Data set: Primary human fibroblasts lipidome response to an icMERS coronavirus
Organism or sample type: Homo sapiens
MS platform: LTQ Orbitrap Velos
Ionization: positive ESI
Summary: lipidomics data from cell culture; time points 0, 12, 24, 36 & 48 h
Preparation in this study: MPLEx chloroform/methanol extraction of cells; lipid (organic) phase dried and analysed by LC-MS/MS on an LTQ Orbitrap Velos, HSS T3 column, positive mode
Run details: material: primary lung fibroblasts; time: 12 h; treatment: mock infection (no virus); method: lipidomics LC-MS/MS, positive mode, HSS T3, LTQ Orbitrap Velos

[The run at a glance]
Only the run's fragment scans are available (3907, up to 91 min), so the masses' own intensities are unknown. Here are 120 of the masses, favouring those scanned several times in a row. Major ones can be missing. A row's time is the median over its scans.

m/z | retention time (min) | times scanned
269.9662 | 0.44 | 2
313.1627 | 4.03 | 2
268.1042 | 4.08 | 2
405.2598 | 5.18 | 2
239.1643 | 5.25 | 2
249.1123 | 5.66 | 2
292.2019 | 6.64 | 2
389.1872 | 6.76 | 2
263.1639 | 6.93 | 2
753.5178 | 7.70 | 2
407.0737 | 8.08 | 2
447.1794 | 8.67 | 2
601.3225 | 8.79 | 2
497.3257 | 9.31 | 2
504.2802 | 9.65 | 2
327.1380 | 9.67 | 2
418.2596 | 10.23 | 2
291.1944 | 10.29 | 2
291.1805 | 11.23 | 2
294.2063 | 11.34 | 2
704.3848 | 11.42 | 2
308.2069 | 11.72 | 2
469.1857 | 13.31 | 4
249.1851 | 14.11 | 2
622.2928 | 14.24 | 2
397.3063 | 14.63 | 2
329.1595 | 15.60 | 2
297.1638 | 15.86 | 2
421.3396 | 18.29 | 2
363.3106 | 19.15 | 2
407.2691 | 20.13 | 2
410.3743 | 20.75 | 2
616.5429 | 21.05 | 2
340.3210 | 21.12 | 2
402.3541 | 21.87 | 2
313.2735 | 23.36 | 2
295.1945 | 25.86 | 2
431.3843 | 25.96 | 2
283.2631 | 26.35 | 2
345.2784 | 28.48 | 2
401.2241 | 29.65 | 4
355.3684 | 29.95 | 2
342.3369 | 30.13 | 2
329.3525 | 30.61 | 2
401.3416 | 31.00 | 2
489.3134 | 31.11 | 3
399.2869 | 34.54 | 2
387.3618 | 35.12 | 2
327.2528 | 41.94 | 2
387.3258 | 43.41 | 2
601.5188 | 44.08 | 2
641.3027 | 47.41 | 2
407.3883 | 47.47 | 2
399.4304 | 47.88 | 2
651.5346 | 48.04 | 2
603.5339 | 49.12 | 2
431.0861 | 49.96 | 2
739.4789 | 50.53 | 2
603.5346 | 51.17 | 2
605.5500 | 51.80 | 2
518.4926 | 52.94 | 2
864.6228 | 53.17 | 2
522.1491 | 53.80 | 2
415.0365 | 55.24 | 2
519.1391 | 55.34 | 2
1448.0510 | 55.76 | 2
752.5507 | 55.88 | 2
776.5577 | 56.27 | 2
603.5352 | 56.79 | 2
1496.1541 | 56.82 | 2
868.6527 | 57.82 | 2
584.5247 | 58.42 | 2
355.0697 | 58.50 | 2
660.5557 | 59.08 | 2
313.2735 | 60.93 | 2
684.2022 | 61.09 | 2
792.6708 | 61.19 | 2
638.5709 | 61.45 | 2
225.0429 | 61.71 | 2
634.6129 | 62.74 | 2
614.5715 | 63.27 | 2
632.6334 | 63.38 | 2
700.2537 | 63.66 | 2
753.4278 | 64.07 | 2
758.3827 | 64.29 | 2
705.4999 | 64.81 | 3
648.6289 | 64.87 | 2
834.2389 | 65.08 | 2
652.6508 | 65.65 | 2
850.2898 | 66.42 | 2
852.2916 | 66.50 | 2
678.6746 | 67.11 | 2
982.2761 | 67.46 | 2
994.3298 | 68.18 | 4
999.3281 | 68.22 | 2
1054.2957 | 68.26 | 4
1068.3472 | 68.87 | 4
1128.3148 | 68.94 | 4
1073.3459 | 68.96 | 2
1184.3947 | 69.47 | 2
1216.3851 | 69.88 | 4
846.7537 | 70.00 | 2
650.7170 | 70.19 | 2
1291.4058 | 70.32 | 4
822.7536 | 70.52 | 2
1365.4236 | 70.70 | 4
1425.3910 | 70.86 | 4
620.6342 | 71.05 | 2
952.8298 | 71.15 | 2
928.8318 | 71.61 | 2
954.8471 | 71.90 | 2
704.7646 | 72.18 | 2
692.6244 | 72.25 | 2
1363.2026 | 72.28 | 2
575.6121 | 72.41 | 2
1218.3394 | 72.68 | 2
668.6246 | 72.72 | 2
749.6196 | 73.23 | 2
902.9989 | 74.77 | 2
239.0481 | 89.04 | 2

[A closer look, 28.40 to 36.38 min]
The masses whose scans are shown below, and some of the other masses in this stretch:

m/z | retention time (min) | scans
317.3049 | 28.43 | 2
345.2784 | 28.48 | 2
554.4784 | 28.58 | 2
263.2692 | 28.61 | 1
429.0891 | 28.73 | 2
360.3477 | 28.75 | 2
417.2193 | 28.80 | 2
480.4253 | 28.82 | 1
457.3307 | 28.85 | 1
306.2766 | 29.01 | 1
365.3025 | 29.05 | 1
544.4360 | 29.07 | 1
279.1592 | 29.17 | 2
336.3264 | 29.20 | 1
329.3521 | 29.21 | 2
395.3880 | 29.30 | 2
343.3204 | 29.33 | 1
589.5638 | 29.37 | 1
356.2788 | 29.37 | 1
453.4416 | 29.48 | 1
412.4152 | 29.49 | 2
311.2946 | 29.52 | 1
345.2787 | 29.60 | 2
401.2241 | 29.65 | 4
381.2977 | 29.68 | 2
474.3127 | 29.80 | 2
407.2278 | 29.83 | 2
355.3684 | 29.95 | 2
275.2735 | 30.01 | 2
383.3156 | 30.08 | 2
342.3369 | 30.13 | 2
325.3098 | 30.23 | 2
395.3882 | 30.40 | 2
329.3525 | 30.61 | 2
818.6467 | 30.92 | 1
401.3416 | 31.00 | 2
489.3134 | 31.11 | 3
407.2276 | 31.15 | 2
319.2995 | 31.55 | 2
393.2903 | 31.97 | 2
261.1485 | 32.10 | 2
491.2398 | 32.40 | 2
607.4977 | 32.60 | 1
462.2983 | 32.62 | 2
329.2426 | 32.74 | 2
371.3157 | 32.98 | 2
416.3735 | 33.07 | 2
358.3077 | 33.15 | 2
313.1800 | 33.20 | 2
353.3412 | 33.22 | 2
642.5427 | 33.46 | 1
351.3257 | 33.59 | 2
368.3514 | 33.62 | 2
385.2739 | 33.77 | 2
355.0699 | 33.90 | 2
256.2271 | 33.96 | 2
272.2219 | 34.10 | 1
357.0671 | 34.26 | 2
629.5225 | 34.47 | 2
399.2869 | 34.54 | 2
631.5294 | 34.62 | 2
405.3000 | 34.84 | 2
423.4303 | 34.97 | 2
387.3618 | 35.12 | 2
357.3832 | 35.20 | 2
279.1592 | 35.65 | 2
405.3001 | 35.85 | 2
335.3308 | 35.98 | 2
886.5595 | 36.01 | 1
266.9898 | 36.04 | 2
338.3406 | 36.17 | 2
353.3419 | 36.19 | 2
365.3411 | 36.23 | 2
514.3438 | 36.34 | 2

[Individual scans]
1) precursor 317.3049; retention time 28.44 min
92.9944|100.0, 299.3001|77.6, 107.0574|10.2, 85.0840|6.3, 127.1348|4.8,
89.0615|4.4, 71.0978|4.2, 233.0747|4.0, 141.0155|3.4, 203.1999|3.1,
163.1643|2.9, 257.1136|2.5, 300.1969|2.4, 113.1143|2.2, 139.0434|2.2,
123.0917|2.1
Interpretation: Composition C19H41O3+; not identified further. A better scan would help confirm this. Some main peaks are unassigned, so the spectrum may be mixed.

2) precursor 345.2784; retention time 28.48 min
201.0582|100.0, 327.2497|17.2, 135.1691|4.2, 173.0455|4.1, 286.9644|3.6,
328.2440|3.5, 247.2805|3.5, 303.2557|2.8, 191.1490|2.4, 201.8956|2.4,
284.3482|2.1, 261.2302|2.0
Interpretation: Composition C23H37O2+; not identified further. A better scan would help confirm this. Some main peaks are unassigned, so the spectrum may be mixed.

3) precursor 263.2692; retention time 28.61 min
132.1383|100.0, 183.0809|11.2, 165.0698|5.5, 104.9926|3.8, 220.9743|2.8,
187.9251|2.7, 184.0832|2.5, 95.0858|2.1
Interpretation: Ion formula probably C14H35N2O2+. A better scan would help confirm this. (p = 0.73).
Annotated peaks: 132.1383 C7H18NO+

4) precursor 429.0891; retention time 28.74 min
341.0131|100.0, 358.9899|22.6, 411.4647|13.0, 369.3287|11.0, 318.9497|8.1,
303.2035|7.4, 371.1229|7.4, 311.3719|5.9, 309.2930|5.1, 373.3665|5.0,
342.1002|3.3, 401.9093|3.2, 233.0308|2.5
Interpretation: Likely siloxane background ion. A better scan would help confirm this. (p = 0.93)

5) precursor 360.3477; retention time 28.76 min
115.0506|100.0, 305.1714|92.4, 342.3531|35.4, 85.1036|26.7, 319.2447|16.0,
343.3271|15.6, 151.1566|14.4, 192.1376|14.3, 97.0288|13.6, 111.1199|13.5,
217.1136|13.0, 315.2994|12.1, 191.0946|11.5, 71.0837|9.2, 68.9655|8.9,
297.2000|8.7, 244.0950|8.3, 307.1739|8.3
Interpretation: Ion formula probably C21H46NO3+. A better scan would help confirm this. Some main peaks are unassigned, so the spectrum may be mixed.

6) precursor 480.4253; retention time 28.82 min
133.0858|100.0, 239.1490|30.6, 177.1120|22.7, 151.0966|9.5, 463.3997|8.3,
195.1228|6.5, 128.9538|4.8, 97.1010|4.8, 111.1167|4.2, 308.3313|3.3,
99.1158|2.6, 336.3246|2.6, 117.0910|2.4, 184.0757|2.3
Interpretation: Tentatively 2-[2-[2-[2-(2-hexadecoxyethoxy)ethoxy]ethoxy]ethoxy]ethanol, CCCCCCCCCCCCCCCCOCCOCCOCCOCCOCCO or a related isomer (C26H54O6, [M+NH4]+). (p = 0.52). Class: Organooxygen compounds.
Structure candidates for C26H54O6 [M+NH4]+, most likely first: 0.39 2-[2-[2-[2-(2-hexadecoxyethoxy)ethoxy]ethoxy]ethoxy]ethanol, CCCCCCCCCCCCCCCCOCCOCCOCCOCCOCCO; 0.61 other
Annotated peaks: 463.3997 C26H55O6+; 239.1490 C10H23O6+; 195.1228 C8H19O5+; 151.0966 C6H15O4+; 111.1167 C8H15+; 97.1010 C7H13+

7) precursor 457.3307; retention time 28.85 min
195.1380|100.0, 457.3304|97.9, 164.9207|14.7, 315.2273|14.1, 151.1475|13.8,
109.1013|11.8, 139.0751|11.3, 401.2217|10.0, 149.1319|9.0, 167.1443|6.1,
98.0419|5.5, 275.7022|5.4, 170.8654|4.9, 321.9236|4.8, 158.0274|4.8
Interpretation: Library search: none. Ranked ion formulas (unconfirmed): C29H45O4+, score 0.65. Top candidate: [M+H]+ of C29H44O4. If C29H45O4+: fragments: 195.1380 C12H19O2+, 151.1475 C11H19+, 149.1319 C11H17+, 139.0751 C8H11O2+, 109.1013 C8H13+.

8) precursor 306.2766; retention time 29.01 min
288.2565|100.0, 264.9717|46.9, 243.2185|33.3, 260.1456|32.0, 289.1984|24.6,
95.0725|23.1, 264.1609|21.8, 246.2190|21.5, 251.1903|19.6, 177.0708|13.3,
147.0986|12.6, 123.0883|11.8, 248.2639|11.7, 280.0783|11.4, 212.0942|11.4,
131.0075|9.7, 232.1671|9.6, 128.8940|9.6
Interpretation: Ion formula probably C18H37NNaO+. This ion alone may not settle the call. Some main peaks are unassigned, so the spectrum may be mixed.

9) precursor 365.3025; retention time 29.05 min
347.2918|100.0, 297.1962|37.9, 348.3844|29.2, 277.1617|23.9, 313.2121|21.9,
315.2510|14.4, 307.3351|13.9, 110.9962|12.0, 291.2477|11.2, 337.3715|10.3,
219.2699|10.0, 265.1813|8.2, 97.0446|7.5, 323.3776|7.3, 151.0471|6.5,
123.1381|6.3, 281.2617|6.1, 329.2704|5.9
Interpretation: Ion formula probably C21H42NaO3+. This ion alone may not settle the call.

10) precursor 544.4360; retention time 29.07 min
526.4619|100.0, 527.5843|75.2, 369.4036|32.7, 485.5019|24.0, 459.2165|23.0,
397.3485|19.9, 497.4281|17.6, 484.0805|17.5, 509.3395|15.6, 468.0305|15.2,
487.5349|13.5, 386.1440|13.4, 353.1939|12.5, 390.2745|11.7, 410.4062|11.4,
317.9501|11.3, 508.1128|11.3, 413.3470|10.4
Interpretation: Ion formula probably C34H58NO4+. Some main peaks are unassigned, so the spectrum may be mixed.

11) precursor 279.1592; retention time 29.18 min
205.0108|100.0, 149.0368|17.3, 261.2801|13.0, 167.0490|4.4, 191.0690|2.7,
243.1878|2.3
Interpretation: Composition C16H23O4+; not identified further. A better scan would help confirm this. Some main peaks are unassigned, so the spectrum may be mixed.

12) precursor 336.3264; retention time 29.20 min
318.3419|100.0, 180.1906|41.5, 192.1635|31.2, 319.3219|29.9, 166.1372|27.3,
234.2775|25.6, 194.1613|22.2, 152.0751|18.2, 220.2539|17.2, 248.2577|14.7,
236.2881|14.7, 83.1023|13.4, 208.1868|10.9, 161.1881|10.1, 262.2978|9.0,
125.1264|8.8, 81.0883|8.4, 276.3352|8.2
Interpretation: Ion formula probably C22H42NO+. A better scan would help confirm this. Some main peaks are unassigned, so the spectrum may be mixed.

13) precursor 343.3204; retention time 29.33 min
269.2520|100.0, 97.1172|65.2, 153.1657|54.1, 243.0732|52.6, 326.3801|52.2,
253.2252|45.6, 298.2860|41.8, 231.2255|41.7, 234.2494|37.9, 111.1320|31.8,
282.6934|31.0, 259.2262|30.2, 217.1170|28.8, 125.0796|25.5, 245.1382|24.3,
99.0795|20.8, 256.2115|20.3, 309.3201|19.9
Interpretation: Ion formula probably C21H43O3+. Some main peaks are unassigned, so the spectrum may be mixed.

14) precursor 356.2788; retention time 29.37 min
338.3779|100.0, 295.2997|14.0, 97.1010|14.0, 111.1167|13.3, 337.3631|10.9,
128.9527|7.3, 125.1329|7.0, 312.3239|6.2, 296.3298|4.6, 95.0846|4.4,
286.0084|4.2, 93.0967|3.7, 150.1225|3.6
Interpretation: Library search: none. No formula scored well. Low-mass fragments fit 125.1329 C9H17+, 111.1167 C8H15+, 97.1010 C7H13+.

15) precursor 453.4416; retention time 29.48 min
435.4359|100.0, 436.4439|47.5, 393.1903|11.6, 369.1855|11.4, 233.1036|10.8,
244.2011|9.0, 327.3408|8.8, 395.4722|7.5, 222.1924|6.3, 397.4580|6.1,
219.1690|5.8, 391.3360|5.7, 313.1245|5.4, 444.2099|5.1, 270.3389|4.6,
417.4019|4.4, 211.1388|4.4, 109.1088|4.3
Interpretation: Ion formula probably C28H57N2O2+. A better scan would help confirm this.

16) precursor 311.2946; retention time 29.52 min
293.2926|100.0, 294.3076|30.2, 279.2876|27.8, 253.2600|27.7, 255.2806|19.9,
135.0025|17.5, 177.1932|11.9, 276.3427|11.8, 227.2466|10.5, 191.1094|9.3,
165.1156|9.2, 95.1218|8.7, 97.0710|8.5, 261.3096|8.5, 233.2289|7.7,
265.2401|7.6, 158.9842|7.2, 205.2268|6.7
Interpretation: Ion formula probably C20H39O2+. Some main peaks are unassigned, so the spectrum may be mixed.

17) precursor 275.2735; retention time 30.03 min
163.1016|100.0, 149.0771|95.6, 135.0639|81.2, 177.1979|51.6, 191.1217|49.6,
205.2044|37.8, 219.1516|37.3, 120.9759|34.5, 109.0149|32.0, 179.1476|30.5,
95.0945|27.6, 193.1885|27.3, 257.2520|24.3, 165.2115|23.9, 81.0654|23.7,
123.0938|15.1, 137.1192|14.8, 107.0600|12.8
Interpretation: Composition C20H35+; not identified further. A better scan would help confirm this. Some main peaks are unassigned, so the spectrum may be mixed.

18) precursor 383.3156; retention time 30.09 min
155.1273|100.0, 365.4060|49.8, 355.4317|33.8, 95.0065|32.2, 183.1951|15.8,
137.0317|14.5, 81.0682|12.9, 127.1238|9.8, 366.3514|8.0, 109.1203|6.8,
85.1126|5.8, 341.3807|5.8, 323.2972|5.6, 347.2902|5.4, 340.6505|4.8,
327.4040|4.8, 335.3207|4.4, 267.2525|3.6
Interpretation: Composition C23H43O4+; not identified further. A better scan would help confirm this. Some main peaks are unassigned, so the spectrum may be mixed.

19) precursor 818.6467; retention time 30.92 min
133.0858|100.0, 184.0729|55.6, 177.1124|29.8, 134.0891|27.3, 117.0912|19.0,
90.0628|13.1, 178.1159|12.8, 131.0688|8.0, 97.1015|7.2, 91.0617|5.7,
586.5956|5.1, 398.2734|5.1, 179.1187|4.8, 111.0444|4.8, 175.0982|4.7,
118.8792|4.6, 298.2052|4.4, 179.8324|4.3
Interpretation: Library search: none. No formula scored well. Low-mass fragments fit 133.0858 C6H13O3+, 117.0912 C6H13O2+, 97.1015 C7H13+. Possible markers: 133.0858 (polyethylene glycol unit).

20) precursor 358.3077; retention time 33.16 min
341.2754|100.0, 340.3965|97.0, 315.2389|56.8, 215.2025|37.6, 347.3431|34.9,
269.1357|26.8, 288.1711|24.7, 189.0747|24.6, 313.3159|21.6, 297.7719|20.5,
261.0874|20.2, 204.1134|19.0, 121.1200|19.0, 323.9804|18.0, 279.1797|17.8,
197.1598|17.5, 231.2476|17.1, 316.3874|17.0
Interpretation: Composition C22H41NNaO+; not identified further. This ion alone may not settle the call. Some main peaks are unassigned, so the spectrum may be mixed.

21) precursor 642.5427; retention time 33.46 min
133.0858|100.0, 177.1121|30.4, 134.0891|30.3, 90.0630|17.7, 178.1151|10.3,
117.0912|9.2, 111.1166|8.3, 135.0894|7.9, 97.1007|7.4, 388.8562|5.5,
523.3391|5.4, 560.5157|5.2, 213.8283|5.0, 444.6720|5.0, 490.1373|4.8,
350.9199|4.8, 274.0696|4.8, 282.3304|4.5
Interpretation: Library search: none. No formula scored well. Low-mass fragments fit 133.0858 C6H13O3+, 117.0912 C6H13O2+, 111.1166 C8H15+, 97.1007 C7H13+. Possible markers: 133.0858 (polyethylene glycol unit).

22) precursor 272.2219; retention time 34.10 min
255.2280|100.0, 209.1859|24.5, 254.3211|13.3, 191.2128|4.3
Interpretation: Ion formula probably C15H30NO3+. Some main peaks are unassigned, so the spectrum may be mixed.

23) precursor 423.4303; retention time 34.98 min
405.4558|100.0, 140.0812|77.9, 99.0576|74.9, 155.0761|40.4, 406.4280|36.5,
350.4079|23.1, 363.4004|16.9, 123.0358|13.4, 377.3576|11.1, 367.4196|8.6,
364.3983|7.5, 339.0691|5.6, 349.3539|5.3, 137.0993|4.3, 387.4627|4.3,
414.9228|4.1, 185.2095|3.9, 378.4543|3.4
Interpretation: Ion formula probably C27H55N2O+. A better scan would help confirm this. Some main peaks are unassigned, so the spectrum may be mixed.

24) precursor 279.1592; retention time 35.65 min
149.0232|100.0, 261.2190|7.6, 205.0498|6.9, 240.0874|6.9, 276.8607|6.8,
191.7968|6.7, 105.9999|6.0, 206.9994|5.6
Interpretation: Likely formula C16H22O4 ([M+H]+, ion C16H23O4+). (p = 0.90). Class: Benzene and substituted derivatives.
Annotated peaks: 149.0232 C8H5O3+

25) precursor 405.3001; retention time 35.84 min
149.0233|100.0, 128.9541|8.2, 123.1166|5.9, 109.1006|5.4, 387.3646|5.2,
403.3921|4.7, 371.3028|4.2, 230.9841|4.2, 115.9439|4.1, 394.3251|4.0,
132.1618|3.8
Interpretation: Ion formula probably C25H41O4+. (p = 0.73). Class: Benzene and substituted derivatives. A better scan would help confirm this.
Annotated peaks: 149.0233 C8H5O3+; 123.1166 C9H15+; 109.1006 C8H13+

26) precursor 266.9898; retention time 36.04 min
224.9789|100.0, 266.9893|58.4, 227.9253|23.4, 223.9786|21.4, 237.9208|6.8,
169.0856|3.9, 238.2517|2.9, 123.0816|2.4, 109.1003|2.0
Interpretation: Likely inorganic or metal-containing ion. (p = 0.80)

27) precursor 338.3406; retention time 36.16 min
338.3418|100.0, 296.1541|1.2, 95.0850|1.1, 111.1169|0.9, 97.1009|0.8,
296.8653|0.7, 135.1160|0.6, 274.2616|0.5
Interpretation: Composition C22H44NO+; not identified further. (p = 0.99).
Annotated peaks: 338.3418 C22H44NO+ precursor; 135.1160 C10H15+; 111.1169 C8H15+; 97.1009 C7H13+; 95.0850 C7H11+

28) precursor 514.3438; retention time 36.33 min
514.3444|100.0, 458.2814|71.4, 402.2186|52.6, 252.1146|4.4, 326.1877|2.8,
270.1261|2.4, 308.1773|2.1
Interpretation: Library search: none. Ranked ion formulas (unconfirmed): C31H49NO3P+, score 0.17. Neutral losses: C4H8 to 458.2814.

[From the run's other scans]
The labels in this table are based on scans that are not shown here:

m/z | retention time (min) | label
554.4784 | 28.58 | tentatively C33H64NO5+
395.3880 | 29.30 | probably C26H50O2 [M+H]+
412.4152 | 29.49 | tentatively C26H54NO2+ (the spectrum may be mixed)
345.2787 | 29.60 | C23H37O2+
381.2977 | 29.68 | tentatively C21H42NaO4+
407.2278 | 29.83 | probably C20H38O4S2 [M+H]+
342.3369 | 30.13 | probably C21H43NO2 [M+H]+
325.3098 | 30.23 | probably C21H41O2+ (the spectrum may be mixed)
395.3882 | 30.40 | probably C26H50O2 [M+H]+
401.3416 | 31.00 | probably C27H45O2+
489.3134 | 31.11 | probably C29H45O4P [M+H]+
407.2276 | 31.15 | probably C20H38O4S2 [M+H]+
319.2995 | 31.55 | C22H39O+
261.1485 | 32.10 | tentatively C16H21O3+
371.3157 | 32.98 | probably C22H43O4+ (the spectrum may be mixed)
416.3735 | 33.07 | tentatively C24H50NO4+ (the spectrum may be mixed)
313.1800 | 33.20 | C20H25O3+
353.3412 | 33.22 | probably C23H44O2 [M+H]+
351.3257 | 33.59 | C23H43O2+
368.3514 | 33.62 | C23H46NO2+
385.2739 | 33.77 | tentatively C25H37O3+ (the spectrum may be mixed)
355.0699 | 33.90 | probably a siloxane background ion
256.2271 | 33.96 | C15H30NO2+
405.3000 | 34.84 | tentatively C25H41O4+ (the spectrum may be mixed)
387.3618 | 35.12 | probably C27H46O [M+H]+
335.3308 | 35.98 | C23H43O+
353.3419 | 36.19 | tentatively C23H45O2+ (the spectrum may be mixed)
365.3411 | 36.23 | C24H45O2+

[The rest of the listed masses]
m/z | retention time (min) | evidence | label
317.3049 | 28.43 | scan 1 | probably C19H41O3+ (the spectrum may be mixed)
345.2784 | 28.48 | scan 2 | probably C23H37O2+ (the spectrum may be mixed)
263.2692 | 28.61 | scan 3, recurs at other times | tentatively C14H35N2O2+ (perhaps background, or a peak's tail)
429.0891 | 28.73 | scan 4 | probably a siloxane background ion
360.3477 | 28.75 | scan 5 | tentatively C21H46NO3+ (the spectrum may be mixed)
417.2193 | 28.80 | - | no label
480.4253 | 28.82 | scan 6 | tentatively 2-[2-[2-[2-(2-hexadecoxyethoxy)ethoxy]ethoxy]ethoxy]ethanol or an isomer, C26H54O6 [M+NH4]+, usually a lab contaminant
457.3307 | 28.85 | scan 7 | no label
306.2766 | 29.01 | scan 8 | tentatively C18H37NNaO+ (the spectrum may be mixed)
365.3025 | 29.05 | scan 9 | tentatively C21H42NaO3+
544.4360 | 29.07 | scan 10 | tentatively C34H58NO4+ (the spectrum may be mixed)
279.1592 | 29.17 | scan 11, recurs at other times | probably C16H23O4+ (the spectrum may be mixed) (perhaps background, or a peak's tail)
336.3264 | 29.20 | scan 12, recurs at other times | tentatively C22H42NO+ (the spectrum may be mixed) (perhaps background, or a peak's tail)
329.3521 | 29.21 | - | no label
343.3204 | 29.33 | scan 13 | tentatively C21H43O3+ (the spectrum may be mixed)
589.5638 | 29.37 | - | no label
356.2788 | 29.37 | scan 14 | no label
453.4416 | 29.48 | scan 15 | tentatively C28H57N2O2+
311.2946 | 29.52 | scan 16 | tentatively C20H39O2+ (the spectrum may be mixed)
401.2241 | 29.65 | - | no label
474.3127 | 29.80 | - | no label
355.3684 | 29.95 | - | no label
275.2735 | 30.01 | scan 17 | probably C20H35+ (the spectrum may be mixed)
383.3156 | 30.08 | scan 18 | probably C23H43O4+ (the spectrum may be mixed)
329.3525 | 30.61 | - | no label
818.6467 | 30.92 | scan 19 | no label
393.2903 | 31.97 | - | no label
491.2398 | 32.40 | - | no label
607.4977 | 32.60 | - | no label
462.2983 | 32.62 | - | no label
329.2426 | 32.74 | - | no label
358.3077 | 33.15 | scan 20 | probably C22H41NNaO+ (the spectrum may be mixed)
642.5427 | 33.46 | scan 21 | no label
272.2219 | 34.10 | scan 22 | tentatively C15H30NO3+ (the spectrum may be mixed)
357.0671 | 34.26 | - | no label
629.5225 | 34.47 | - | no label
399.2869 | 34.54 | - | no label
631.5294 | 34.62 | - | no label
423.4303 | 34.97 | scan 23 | tentatively C27H55N2O+ (the spectrum may be mixed)
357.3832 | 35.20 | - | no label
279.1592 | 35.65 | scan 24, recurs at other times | probably C16H22O4 [M+H]+ (perhaps background, or a peak's tail)
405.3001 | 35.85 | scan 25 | tentatively C25H41O4+
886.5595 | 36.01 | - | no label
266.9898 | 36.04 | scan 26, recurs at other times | probably an inorganic or metal-containing ion (perhaps background, or a peak's tail)
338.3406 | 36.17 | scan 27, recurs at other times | C22H44NO+ (perhaps background, or a peak's tail)
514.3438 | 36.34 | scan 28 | no label